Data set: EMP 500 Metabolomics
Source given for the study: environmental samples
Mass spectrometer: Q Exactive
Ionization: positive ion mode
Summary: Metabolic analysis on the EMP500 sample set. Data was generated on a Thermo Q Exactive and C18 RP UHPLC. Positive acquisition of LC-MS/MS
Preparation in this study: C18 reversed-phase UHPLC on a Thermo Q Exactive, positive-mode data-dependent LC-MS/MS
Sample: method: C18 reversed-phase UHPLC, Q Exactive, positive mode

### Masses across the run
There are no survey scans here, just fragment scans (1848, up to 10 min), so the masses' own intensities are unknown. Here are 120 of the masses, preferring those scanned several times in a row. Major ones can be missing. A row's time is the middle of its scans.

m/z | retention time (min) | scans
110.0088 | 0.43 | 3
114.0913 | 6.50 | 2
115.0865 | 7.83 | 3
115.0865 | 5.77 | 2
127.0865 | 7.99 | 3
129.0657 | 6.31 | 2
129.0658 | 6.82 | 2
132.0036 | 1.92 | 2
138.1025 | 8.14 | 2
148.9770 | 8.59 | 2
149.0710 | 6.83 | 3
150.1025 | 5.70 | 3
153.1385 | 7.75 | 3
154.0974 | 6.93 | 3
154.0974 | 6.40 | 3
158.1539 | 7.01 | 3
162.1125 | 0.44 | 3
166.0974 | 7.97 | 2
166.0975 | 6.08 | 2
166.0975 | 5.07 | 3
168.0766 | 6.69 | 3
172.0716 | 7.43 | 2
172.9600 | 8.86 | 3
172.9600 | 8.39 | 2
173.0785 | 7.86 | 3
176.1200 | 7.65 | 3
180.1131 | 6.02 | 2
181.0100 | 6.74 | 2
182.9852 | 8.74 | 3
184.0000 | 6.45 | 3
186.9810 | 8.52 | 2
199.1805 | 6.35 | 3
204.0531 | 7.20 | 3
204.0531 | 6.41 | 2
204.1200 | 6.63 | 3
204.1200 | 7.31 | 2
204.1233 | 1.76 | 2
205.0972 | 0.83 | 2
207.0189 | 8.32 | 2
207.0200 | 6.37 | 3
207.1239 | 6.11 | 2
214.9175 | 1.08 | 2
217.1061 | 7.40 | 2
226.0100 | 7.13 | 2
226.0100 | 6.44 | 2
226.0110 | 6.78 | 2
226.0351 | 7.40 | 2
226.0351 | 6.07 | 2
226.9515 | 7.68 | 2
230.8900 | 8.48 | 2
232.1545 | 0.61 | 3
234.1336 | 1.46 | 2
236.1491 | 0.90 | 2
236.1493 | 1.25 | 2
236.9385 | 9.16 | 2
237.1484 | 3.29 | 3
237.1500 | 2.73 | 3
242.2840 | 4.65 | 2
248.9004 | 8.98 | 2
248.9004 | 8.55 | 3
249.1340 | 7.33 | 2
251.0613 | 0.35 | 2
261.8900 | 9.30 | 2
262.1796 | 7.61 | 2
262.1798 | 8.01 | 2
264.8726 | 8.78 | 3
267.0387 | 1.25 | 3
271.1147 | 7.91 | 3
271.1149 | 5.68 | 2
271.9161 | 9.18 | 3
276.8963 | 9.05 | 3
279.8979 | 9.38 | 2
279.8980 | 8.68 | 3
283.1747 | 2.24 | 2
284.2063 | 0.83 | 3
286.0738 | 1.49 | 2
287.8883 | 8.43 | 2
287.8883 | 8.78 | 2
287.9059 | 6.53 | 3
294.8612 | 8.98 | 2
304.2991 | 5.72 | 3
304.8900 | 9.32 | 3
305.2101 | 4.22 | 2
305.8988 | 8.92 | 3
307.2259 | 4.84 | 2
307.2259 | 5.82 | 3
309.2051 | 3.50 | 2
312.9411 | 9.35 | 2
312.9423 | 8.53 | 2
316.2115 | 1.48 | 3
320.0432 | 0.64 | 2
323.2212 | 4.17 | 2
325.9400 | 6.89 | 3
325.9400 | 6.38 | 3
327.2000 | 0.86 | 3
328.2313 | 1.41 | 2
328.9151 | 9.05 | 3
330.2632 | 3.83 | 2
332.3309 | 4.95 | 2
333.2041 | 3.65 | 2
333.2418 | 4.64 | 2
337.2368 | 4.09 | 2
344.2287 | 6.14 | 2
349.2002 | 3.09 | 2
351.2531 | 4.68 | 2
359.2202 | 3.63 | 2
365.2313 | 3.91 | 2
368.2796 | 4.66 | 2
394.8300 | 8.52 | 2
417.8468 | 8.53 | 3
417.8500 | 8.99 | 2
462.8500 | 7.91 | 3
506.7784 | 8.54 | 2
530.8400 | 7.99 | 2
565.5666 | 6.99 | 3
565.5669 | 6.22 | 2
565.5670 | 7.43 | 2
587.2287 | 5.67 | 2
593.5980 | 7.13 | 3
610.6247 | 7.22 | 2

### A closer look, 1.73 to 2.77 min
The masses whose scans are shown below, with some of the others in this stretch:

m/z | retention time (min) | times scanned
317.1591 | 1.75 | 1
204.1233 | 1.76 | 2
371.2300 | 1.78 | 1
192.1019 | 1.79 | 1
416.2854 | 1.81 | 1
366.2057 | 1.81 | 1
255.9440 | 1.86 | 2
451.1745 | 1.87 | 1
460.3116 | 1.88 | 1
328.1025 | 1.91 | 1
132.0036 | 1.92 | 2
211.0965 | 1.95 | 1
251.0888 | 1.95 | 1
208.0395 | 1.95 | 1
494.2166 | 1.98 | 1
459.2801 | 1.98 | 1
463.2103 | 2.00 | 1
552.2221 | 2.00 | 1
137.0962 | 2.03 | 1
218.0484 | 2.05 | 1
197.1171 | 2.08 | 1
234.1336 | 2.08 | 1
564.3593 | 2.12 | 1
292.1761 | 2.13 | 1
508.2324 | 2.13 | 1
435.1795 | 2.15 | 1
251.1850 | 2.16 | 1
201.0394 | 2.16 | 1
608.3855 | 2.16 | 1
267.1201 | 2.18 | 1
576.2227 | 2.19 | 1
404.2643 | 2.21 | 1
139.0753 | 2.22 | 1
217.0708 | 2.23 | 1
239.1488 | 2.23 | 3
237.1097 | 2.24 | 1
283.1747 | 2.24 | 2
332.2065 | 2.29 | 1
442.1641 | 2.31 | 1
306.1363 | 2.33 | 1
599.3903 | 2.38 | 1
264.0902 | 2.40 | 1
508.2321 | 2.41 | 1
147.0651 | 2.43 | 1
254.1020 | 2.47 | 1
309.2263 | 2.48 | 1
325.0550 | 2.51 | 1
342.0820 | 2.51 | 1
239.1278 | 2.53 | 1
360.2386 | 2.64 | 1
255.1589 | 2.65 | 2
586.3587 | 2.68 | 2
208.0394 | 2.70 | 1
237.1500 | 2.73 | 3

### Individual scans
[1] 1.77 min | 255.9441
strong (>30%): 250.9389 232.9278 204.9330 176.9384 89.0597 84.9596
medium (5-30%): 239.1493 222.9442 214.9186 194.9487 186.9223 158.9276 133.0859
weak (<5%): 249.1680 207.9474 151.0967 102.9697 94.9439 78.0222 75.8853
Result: Likely inorganic or metal-containing ion. Estimated probability 0.80.

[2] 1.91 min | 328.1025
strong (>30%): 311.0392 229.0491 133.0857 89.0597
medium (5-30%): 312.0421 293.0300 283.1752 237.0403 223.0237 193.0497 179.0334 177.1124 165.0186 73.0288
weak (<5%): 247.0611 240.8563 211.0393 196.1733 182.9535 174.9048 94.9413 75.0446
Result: Small ions: 89.0597 C4H9O2+, 73.0288 C3H5O2+. No formula scored well. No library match.

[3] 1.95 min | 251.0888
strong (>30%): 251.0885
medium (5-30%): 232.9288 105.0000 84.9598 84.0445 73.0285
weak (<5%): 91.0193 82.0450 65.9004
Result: Tentative composition C11H16NaO5+. This ion alone may not settle the call.

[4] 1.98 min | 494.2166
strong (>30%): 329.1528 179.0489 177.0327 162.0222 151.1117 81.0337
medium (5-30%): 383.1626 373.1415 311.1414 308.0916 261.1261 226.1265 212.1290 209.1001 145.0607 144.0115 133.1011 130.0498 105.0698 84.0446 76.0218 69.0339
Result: Ion C20H36N3O9S+, likely [M+H]+ of C20H35N3O9S; structure open. Estimated probability 0.94. Likely class: Carboxylic acids and derivatives.
Fragment ions:
- 69.0339 = C4H5O+
- 76.0218 = C2H6NS+
- 81.0337 = C5H5O+
- 84.0446 = C4H6NO+
- 105.0698 = C8H9+
- 130.0498 = C5H8NO3+
- 133.1011 = C10H13+
- 144.0115 = C5H6NO2S+
- 145.0607 = C5H9N2O3+
- 151.1117 = C10H15O+
- 162.0222 = C5H8NO3S+
- 209.1001 = C12H17OS+
- 212.1290 = C11H18NO3+
- 226.1265 = C12H20NOS+
- 308.0916 = C10H18N3O6S+ (C10H18O3 lost)
- 311.1414 = C15H23N2O3S+ (C5H13NO6 lost)
- 329.1528 = C15H25N2O4S+ (C5H11NO5 lost)
- 373.1415 = C16H25N2O6S+ (C4H11NO3 lost)
- 383.1626 = C18H27N2O5S+
Candidates for C20H35N3O9S [M+H]+, with the chance of each:
- CCCCCC(O)C(O)C(CC=O)SCC(NC(=O)CCC(N)C(=O)O)C(=O)NCC(=O)O (in silico) 0.12
- CCCCCC(O)CC(CC(=O)O)SCC(NC(=O)CCC(N)C(=O)O)C(=O)NCC(=O)O (in silico) 0.04
- not listed 0.84

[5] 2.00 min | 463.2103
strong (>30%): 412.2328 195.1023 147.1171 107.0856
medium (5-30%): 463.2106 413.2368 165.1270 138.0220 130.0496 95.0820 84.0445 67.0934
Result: Small ions: 147.1171 C11H15+, 130.0496 C5H8NO3+, 107.0856 C8H11+, 84.0445 C4H6NO+. No formula scored well. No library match.

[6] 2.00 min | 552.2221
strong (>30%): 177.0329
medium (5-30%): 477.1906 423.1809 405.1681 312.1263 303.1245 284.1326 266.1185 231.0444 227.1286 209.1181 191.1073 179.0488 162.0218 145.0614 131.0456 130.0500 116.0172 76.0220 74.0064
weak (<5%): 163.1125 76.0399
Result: Ion C22H38N3O11S+, likely [M+H]+ of C22H37N3O11S; structure open. Estimated probability 0.98. Likely class: Carboxylic acids and derivatives.
Fragment ions:
- 74.0064 = C2H4NS+
- 76.0220 = C2H6NS+
- 116.0172 = C4H6NOS+
- 130.0500 = C5H8NO3+
- 131.0456 = C4H7N2O3+
- 145.0614 = C5H9N2O3+
- 162.0218 = C5H8NO3S+
- 163.1125 = C11H15O+
- 191.1073 = C12H15O2+
- 209.1181 = C12H17O3+
- 227.1286 = C12H19O4+
- 312.1263 = C15H22NO4S+
- 423.1809 = C17H31N2O8S+ (C5H7NO3 lost)
- 477.1906 = C20H33N2O9S+ (C2H5NO2 lost)

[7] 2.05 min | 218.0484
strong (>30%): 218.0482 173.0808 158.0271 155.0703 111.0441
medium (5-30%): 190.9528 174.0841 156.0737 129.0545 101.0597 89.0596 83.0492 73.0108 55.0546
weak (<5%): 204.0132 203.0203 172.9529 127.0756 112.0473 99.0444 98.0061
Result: Losses from the precursor: C2H4O2 to 158.0271. Small ions: 89.0596 C4H9O2+, 55.0546 C4H7+. No formula scored well. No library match.

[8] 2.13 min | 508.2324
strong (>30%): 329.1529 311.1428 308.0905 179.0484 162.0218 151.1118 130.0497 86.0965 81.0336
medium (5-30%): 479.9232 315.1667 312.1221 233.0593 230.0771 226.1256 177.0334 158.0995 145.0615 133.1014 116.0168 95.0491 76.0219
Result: Small ions: 133.1014 C10H13+, 130.0497 C5H8NO3+, 86.0965 C5H12N+. Ranked ion formulas (unconfirmed): C24H39NNaO7S+ 0.08. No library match.

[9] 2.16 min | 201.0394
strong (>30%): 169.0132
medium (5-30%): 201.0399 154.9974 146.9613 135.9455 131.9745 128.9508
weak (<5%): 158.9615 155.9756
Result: Ion C8H9O6+, likely [M+H]+ of C8H8O6; structure open. Estimated probability 0.98.
Fragment ions:
- 169.0132 = C7H5O5+ (CH4O lost)
- 201.0399 = C8H9O6+ (precursor)
Candidates for C8H8O6 [M+H]+, with the chance of each:
- COC(=O)c1cc(O)c(C(=O)OC)o1 (in silico) 0.04
- COC(=O)c1occ(O)c1C(=O)OC (in silico) 0.03
- COC(=O)c1cc(O)oc1C(=O)OC (in silico) 0.03
- not listed 0.90

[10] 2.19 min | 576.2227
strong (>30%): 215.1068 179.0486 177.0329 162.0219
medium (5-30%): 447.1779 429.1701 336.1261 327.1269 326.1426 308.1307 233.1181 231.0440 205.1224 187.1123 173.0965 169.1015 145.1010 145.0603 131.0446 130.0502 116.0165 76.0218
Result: Losses from the precursor: C5H7NO3 to 447.1779. Small ions: 169.1015 C13H13+, 145.1010 C11H13+, 145.0603 C5H9N2O3+, 130.0502 C5H8NO3+. No formula scored well. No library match.

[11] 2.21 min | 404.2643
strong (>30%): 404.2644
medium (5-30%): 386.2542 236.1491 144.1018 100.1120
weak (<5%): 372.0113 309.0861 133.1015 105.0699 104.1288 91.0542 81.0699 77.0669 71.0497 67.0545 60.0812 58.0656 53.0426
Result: Losses from the precursor: H2O to 386.2542. Ranked ion formulas (unconfirmed): C20H38NO7+ 0.88. If right, neutral C20H37NO7, [M+H]+. Under C20H38NO7+: assigned ions: 386.2542 C20H36NO6+, 236.1491 C10H22NO5+, 144.1018 C7H14NO2+, 133.1015 C10H13+, 105.0699 C8H9+, 100.1120 C6H14N+, 91.0542 C7H7+, 81.0699 C6H9+, 71.0497 C4H7O+, 67.0545 C5H7+, 60.0812 C3H10N+, 58.0656 C3H8N+. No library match.

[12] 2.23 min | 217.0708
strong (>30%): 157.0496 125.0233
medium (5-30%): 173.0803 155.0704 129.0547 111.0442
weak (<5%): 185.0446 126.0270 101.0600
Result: Ion C9H13O6+, likely [M+H]+ of C9H12O6; structure open. Estimated probability 0.95.
Fragment ions:
- 101.0600 = C5H9O2+ (C4H4O4 lost)
- 111.0442 = C6H7O2+ (C3H6O4 lost)
- 125.0233 = C6H5O3+ (C3H8O3 lost)
- 129.0547 = C6H9O3+ (C3H4O3 lost)
- 155.0704 = C8H11O3+ (CH2O3 lost)
- 157.0496 = C7H9O4+ (C2H4O2 lost)
- 173.0803 = C8H13O4+ (CO2 lost)

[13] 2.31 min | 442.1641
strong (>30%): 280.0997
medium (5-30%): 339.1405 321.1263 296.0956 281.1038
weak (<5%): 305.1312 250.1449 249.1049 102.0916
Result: Ranked ion formulas (unconfirmed): C19H28N3O7S+ 0.20. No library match.

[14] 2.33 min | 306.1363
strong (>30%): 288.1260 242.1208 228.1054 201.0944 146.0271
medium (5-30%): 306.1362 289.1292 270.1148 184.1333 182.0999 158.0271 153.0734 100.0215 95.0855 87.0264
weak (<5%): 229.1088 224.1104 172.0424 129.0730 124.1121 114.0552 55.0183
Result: Ion C13H24NO5S+, likely [M+H]+ of C13H23NO5S; structure open. Estimated probability 0.96. Likely class: Carboxylic acids and derivatives.
Fragment ions:
- 55.0183 = C3H3O+
- 87.0264 = C4H7S+
- 95.0855 = C7H11+
- 100.0215 = C4H6NS+
- 124.1121 = C8H14N+ (C5H10O5S lost)
- 129.0730 = C7H13S+ (C6H11NO5 lost)
- 146.0271 = C5H8NO2S+ (C8H16O3 lost)
- 153.0734 = C9H13S+ (C4H11NO5 lost)
- 158.0271 = C6H8NO2S+ (C7H16O3 lost)
- 172.0424 = C7H10NO2S+ (C6H14O3 lost)
- 182.0999 = C10H16NS+ (C3H8O5 lost)
- 184.1333 = C10H18NO2+ (C3H6O3S lost)
- 201.0944 = C10H17O2S+ (C3H7NO3 lost)
- 224.1104 = C12H18NOS+
- 228.1054 = C11H18NO2S+ (C2H6O3 lost)
- 242.1208 = C12H20NO2S+ (CH2O2 + H2O lost)
- 270.1148 = C13H20NO3S+ (2 H2O lost)
- 288.1260 = C13H22NO4S+ (H2O lost)
- 306.1362 = C13H24NO5S+ (precursor)

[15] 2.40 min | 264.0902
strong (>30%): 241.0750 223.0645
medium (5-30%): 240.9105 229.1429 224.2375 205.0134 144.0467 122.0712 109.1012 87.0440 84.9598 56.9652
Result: Small ions: 109.1012 C8H13+, 87.0440 C4H7O2+. No formula scored well. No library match.

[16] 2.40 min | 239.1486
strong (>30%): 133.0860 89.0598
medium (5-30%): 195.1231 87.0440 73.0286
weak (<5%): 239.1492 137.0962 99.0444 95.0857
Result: Composition C10H23O6+; not identified further. Estimated probability 1.00. Likely class: Organooxygen compounds. Possibly formed in the source.
Fragment ions:
- 73.0286 = C3H5O2+
- 87.0440 = C4H7O2+
- 89.0598 = C4H9O2+ (C6H14O4 lost)
- 133.0860 = C6H13O3+ (C4H10O3 lost)
- 137.0962 = C9H13O+
- 195.1231 = C8H19O5+ (C2H4O lost)
- 239.1492 = C10H23O6+ (precursor)

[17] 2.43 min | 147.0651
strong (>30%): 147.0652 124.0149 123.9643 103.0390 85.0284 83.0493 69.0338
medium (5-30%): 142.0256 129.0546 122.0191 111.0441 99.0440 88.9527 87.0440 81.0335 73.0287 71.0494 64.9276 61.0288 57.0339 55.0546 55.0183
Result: Composition C6H11O4+; not identified further. Possibly formed in the source. Estimated probability 1.00.
Fragment ions:
- 55.0183 = C3H3O+ (C3H8O3 lost)
- 55.0546 = C4H7+ (C2H4O4 lost)
- 57.0339 = C3H5O+ (C3H6O3 lost)
- 61.0288 = C2H5O2+ (C4H6O2 lost)
- 69.0338 = C4H5O+ (C2H6O3 lost)
- 71.0494 = C4H7O+ (C2H4O3 lost)
- 73.0287 = C3H5O2+ (C3H6O2 lost)
- 81.0335 = C5H5O+
- 83.0493 = C5H7O+ (CH2O2 + H2O lost)
- 85.0284 = C4H5O2+ (C2H6O2 lost)
- 87.0440 = C4H7O2+ (C2H4O2 lost)
- 99.0440 = C5H7O2+ (CH4O2 lost)
- 103.0390 = C4H7O3+ (C2H4O lost)
- 111.0441 = C6H7O2+ (2 H2O lost)
- 129.0546 = C6H9O3+ (H2O lost)
- 147.0652 = C6H11O4+ (precursor)

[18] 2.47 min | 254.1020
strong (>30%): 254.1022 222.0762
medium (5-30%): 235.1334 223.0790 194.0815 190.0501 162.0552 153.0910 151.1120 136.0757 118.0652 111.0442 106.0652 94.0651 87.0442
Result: Composition C12H16NO5+; not identified further. Estimated probability 0.99.
Fragment ions:
- 87.0442 = C4H7O2+ (C8H9NO3 lost)
- 94.0651 = C6H8N+ (C6H8O5 lost)
- 106.0652 = C7H8N+ (C5H8O5 lost)
- 111.0442 = C6H7O2+ (C6H9NO3 lost)
- 118.0652 = C8H8N+ (C4H8O5 lost)
- 136.0757 = C8H10NO+ (C4H6O4 lost)
- 151.1120 = C10H15O+ (C2HNO4 lost)
- 153.0910 = C9H13O2+ (C3H3NO3 lost)
- 162.0552 = C9H8NO2+ (C3H8O3 lost)
- 190.0501 = C10H8NO3+
- 194.0815 = C10H12NO3+ (C2H4O2 lost)
- 222.0762 = C11H12NO4+ (CH4O lost)
- 254.1022 = C12H16NO5+ (precursor)

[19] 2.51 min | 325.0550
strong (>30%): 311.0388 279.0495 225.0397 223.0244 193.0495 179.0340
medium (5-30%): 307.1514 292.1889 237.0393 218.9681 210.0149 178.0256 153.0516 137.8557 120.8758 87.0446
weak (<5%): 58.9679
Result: Ion C14H13O9+, likely [M+H]+ of C14H12O9; structure open. Estimated probability 0.89.
Fragment ions:
- 87.0446 = C4H7O2+
- 179.0340 = C9H7O4+ (C5H6O5 lost)
- 193.0495 = C10H9O4+ (C4H4O5 lost)
- 223.0244 = C10H7O6+ (C4H6O3 lost)
- 225.0397 = C10H9O6+ (C4H4O3 lost)
- 237.0393 = C11H9O6+ (C3H4O3 lost)
- 279.0495 = C13H11O7+ (CH2O2 lost)
- 311.0388 = C13H11O9+ (CH2 lost)

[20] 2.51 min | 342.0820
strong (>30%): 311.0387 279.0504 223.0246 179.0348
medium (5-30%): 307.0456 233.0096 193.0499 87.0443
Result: Comes out with scan 19, and together they fit one molecule, C14H12O9, as [M+H]+ there and [M+NH4]+ here. The ion is then C14H16NO9+.
Fragment ions:
- 87.0443 = C4H7O2+
- 179.0348 = C9H7O4+ (C5H9NO5 lost)
- 193.0499 = C10H9O4+ (C4H7NO5 lost)
- 223.0246 = C10H7O6+ (C4H9NO3 lost)
- 279.0504 = C13H11O7+ (CH5NO2 lost)
- 307.0456 = C14H11O8+ (H2O + NH3 lost)
- 311.0387 = C13H11O9+ (CH5N lost)

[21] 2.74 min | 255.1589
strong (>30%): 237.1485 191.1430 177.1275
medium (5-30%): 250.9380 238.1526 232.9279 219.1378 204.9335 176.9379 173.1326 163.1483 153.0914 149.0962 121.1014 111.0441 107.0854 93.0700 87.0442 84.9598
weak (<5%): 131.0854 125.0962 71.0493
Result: Ion C14H23O4+, likely [M+H]+ of C14H22O4; structure open. Estimated probability 0.92.
Fragment ions:
- 71.0493 = C4H7O+ (C10H16O3 lost)
- 87.0442 = C4H7O2+ (C10H16O2 lost)
- 93.0700 = C7H9+ (C7H14O4 lost)
- 107.0854 = C8H11+ (C6H12O4 lost)
- 111.0441 = C6H7O2+ (C8H16O2 lost)
- 121.1014 = C9H13+ (C5H10O4 lost)
- 125.0962 = C8H13O+ (C6H10O3 lost)
- 131.0854 = C10H11+
- 149.0962 = C10H13O+ (C4H10O3 lost)
- 153.0914 = C9H13O2+ (C5H10O2 lost)
- 163.1483 = C12H19+ (C2H4O4 lost)
- 173.1326 = C13H17+
- 177.1275 = C12H17O+ (C2H6O3 lost)
- 191.1430 = C13H19O+ (CH2O2 + H2O lost)
- 219.1378 = C14H19O2+ (2 H2O lost)
- 237.1485 = C14H21O3+ (H2O lost)

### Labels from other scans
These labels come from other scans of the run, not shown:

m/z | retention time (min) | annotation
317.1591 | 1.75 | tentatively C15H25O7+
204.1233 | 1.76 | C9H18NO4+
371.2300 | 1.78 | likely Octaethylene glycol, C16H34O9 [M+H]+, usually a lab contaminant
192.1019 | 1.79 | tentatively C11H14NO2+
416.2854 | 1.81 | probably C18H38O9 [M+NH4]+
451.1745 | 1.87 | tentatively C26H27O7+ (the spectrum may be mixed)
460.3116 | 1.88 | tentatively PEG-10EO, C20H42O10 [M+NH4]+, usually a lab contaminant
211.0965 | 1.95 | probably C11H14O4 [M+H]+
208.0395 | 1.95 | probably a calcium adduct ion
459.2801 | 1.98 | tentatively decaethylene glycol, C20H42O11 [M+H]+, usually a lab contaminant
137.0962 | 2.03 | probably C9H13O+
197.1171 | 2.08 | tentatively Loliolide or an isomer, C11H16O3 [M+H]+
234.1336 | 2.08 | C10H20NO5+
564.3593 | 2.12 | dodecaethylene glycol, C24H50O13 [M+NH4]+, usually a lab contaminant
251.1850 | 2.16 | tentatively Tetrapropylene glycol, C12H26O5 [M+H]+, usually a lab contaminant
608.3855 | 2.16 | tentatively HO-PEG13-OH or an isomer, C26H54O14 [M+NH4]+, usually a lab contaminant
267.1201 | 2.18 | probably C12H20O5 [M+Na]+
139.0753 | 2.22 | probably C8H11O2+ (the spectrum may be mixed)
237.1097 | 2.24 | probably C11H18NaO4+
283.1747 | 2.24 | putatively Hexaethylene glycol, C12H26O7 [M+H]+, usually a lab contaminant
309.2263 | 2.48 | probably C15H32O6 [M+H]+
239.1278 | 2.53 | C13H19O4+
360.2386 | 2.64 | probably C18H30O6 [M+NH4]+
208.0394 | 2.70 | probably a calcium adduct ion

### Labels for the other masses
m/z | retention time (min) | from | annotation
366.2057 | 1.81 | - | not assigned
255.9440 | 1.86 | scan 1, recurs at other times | probably an inorganic or metal-containing ion (perhaps background, or a peak's tail)
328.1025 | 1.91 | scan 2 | not assigned
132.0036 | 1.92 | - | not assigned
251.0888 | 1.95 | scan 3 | tentatively C11H16NaO5+
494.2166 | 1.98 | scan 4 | probably C20H35N3O9S [M+H]+
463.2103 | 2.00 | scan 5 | not assigned
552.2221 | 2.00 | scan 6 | probably C22H37N3O11S [M+H]+
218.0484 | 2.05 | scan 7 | not assigned
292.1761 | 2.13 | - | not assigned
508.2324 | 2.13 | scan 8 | not assigned
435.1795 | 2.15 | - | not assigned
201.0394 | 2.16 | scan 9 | probably C8H8O6 [M+H]+
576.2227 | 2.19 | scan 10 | not assigned
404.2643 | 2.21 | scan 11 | not assigned
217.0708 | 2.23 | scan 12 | probably C9H12O6 [M+H]+
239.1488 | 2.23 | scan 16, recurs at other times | C10H23O6+ (perhaps background, or a peak's tail)
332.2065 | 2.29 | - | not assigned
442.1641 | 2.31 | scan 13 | not assigned
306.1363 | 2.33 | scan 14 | probably C13H23NO5S [M+H]+
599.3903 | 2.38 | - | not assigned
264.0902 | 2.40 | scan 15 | not assigned
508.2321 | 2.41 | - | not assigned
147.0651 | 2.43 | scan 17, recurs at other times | C6H11O4+ (perhaps background, or a peak's tail)
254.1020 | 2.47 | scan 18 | C12H16NO5+
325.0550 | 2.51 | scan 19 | probably C14H12O9 [M+H]+
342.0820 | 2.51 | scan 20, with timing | probably [M+NH4]+ of the molecule that gives 325.0550 (C14H12O9)
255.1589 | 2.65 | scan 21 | probably C14H22O4 [M+H]+
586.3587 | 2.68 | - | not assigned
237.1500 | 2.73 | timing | probably [M+H-H2O]+ of the molecule that gives 255.1589 (C14H22O4)

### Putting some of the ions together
- At 2.51 min, 2 masses probably come from one molecule, C14H12O9: 325.0550 [M+H]+ and 342.0820 [M+NH4]+.
- At 2.65 min, 2 masses probably come from one molecule, C14H22O4: 255.1589 [M+H]+ and 237.1500 [M+H-H2O]+.